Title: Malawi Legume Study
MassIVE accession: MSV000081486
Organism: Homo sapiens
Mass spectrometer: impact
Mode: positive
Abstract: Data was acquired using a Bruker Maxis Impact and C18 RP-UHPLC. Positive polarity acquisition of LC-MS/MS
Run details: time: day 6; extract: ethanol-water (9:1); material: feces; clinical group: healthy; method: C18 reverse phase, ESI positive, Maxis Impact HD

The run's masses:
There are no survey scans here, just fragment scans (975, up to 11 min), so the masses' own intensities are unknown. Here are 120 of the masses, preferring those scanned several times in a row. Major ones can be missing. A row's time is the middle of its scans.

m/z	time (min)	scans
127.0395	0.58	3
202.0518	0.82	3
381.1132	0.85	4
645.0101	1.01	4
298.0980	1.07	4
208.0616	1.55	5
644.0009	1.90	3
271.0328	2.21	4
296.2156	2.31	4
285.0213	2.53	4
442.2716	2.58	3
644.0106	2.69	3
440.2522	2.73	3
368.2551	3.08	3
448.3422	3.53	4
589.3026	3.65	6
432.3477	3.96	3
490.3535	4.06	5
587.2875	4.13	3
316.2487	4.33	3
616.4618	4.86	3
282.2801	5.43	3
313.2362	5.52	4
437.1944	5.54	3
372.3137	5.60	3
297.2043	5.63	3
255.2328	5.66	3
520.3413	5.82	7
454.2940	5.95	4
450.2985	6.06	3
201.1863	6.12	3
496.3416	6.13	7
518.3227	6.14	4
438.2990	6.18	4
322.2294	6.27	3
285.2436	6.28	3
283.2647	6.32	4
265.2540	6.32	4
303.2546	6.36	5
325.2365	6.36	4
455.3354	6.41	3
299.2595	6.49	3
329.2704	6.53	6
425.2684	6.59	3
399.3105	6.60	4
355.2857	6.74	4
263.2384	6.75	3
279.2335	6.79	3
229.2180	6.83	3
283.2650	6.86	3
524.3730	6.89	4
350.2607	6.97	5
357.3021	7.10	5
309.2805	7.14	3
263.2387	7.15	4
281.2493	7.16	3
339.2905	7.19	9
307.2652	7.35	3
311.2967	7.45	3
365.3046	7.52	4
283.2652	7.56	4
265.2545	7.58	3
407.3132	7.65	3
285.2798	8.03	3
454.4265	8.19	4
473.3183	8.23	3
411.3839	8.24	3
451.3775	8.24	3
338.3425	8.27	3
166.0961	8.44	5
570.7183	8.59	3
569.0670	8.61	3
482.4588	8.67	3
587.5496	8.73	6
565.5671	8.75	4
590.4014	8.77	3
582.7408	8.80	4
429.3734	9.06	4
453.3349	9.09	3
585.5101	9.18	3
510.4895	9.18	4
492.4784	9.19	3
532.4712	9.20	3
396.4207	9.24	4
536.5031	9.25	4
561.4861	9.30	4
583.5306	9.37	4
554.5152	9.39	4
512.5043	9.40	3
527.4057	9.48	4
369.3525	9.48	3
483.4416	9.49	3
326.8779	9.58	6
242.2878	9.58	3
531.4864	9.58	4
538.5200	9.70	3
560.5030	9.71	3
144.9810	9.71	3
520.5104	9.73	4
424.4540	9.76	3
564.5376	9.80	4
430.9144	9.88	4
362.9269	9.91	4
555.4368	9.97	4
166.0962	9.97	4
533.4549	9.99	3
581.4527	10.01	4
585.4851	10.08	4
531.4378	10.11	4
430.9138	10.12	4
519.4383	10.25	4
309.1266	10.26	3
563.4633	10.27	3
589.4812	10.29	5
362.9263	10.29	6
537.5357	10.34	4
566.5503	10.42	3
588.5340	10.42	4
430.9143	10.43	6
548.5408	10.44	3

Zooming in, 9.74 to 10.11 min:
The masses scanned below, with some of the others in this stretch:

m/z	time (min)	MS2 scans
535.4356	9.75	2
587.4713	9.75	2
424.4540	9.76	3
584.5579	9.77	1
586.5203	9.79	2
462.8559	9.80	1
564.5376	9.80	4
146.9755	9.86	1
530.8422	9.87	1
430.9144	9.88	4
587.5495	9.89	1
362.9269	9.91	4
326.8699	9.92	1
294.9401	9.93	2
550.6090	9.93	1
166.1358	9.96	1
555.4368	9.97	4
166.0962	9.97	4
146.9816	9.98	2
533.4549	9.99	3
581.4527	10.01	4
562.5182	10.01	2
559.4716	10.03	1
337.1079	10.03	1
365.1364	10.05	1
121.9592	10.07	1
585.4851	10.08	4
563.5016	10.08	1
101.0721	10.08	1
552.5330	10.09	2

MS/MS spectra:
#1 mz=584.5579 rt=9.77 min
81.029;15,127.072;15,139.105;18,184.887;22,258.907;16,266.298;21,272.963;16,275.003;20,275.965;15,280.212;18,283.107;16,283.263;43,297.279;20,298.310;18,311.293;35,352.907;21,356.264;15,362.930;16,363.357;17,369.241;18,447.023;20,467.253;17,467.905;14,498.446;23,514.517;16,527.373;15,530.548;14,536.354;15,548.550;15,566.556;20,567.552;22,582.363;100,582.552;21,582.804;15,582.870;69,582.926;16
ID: Ion formula C36H74NO4+; adduct and structure open. A better scan would help confirm this. Much of the strong signal is not assigned to this ion.

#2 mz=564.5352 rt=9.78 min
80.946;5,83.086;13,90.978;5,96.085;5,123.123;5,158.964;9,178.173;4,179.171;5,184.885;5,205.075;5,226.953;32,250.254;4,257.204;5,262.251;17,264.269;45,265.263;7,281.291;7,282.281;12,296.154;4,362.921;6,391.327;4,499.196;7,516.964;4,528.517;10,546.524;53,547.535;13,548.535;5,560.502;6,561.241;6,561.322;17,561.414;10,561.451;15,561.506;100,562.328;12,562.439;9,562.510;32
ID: ceramide; Cer 36:2;O2; C36H69NO3; [M+H]+. Sum composition; the individual chains are not resolved.
Assigned peaks:
83.086: C6H11+
264.269: C18H34N+
282.281: C18H36NO+
528.517: C36H66NO+ (2 H2O lost)
546.524: C36H68NO2+ (H2O lost)

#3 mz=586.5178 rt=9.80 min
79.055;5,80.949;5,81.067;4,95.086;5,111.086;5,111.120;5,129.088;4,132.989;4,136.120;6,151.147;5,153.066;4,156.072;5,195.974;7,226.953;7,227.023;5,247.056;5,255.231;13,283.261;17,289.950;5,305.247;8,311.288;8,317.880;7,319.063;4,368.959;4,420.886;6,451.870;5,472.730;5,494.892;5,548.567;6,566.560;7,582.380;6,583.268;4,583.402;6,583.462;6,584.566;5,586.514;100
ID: Appears at about the same time as scan 2, and the two masses fit one molecule, C36H69NO3, as [M+H]+ there and [M+Na]+ here. From this scan alone: Small ions: 79.055 C6H7+. No confident formula. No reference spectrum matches.

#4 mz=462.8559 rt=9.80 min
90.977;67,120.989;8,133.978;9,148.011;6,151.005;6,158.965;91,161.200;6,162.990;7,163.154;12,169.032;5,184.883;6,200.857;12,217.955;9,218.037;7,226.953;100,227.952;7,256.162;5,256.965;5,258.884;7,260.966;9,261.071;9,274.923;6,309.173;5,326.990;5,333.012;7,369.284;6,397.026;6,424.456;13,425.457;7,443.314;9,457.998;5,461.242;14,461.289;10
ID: Likely inorganic or metal-containing ion. Confidence 0.80.

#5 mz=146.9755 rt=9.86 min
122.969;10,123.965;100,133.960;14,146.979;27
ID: Likely inorganic or metal-containing ion. Confidence 0.80.

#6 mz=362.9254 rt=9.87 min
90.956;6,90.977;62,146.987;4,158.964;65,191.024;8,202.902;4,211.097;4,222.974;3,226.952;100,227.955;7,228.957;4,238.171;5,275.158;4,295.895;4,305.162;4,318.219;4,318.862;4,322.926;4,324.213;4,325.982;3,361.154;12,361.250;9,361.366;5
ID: Likely salt cluster ion. Confidence 0.80.

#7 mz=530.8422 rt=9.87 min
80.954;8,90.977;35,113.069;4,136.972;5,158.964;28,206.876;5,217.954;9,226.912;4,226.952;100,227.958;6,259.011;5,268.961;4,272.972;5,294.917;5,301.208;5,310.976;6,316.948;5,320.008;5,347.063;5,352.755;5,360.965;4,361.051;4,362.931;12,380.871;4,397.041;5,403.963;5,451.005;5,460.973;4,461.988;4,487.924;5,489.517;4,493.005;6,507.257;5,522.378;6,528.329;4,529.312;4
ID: Likely inorganic or metal-containing ion. A better scan would help confirm this. Confidence 0.76.

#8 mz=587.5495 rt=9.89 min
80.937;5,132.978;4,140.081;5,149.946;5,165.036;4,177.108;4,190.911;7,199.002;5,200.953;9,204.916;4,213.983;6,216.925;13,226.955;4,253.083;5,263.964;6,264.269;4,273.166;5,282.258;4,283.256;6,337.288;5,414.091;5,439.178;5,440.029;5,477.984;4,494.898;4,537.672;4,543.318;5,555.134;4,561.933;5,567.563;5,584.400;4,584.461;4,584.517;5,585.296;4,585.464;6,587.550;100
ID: Tentative composition C36H72N2NaO2+. Another ion of the same compound would help confirm this.

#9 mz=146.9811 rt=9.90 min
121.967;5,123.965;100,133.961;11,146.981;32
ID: Likely inorganic or metal-containing ion. Confidence 0.80.

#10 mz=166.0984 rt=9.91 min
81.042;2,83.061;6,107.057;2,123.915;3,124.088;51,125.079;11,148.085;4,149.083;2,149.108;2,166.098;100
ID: Ion C8H12N3O+, likely [M+H]+ of C8H11N3O; structure open. Confidence 0.88. Likely class: Organonitrogen compounds. A better scan would help confirm this.
Assigned peaks:
83.061: C4H7N2+ (C4H5NO lost)
124.088: C6H10N3+ (C2H2O lost)
166.098: precursor
Structure candidates for C8H11N3O [M+H]+, most likely first:
N-(2,5-dimethylpyrimidin-4-yl)acetamide, CC(=O)Nc1nc(C)ncc1C (in silico) (0.06)
N-(2,6-dimethylpyrimidin-4-yl)acetamide, CC(=O)Nc1cc(C)nc(C)n1 (in silico) (0.05)
N-(4,6-dimethylpyrimidin-2-yl)acetamide, CC(=O)Nc1nc(C)cc(C)n1 (0.05)
not listed (0.84)

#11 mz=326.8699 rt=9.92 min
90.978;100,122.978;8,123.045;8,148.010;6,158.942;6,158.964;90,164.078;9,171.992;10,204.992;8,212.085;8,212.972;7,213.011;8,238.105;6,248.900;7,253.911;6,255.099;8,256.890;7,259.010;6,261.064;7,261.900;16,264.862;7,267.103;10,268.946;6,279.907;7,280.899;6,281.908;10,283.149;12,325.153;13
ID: Likely inorganic or metal-containing ion. A better scan would help confirm this. Confidence 0.61.

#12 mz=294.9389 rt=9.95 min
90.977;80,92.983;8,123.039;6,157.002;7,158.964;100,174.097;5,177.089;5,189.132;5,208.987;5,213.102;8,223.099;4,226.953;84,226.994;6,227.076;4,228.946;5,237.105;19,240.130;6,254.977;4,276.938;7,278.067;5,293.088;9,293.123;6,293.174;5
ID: Likely salt cluster ion. A better scan would help confirm this. Confidence 0.94.

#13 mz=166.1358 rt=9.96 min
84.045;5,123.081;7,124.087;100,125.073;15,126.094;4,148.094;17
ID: Formula candidates: C9H16N3+, score 0.08. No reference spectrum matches.

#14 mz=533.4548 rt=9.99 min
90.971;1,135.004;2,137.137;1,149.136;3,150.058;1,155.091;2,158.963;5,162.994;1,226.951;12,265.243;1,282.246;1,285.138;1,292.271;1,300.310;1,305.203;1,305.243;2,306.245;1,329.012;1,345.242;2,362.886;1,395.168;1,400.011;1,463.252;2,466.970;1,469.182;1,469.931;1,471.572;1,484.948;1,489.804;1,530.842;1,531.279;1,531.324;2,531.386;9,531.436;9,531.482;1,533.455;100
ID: Ion formula C32H62NaO4+; adduct and structure open. Another ion of the same compound would help confirm this.

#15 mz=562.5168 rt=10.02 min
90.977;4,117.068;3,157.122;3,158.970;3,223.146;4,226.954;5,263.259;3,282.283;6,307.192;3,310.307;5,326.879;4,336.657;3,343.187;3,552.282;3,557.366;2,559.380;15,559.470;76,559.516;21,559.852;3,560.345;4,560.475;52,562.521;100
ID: Tentative composition C36H68NO3+. A better scan would help confirm this. Much of the strong signal is not assigned to this ion.

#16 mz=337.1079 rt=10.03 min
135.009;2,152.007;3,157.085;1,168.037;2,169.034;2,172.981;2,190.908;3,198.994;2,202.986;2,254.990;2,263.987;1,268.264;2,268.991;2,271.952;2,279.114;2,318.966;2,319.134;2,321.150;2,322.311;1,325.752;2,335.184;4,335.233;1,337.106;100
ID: Tentative composition C18H18NaO5+. A better scan would help confirm this.

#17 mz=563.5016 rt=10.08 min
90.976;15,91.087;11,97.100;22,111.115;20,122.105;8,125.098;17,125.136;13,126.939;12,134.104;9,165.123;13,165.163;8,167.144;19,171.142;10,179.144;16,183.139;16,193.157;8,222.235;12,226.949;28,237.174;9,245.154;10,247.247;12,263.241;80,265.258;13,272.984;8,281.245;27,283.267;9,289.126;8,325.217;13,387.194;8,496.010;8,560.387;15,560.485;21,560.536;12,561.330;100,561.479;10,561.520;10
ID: Ion formula C36H67O4+; adduct and structure open. A better scan would help confirm this. Much of the strong signal is not assigned to this ion.

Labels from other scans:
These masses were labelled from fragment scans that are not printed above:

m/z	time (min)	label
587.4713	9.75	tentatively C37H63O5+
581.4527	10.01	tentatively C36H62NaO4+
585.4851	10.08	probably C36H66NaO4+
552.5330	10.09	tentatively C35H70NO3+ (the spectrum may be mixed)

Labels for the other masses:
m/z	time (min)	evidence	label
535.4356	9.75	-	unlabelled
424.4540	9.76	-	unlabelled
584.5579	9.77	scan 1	probably C36H74NO4+ (the spectrum may be mixed)
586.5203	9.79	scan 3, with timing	probably [M+Na]+ of the molecule that gives 564.5376 (Cer 36:2;O2)
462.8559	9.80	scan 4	probably an inorganic or metal-containing ion
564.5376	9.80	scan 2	Cer 36:2;O2, C36H69NO3 [M+H]+
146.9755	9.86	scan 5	probably an inorganic or metal-containing ion
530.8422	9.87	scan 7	probably an inorganic or metal-containing ion
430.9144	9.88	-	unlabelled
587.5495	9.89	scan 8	tentatively C36H72N2NaO2+
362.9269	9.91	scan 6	probably a salt cluster ion
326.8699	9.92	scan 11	probably an inorganic or metal-containing ion
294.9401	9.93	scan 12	probably a salt cluster ion
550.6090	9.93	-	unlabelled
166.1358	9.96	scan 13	unlabelled
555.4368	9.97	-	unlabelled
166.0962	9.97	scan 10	probably C8H11N3O [M+H]+
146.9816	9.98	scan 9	probably an inorganic or metal-containing ion
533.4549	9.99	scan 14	probably C32H62NaO4+
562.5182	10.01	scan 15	tentatively C36H68NO3+ (the spectrum may be mixed)
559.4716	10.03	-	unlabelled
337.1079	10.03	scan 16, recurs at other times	tentatively C18H18NaO5+ (perhaps background, or a peak's tail)
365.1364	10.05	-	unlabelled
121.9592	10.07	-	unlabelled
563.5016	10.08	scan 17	probably C36H67O4+ (the spectrum may be mixed)
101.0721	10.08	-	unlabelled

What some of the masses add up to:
- At 9.80 min, 2 masses probably come from one molecule, Cer 36:2;O2 (C36H69NO3): 564.5376 [M+H]+ and 586.5203 [M+Na]+.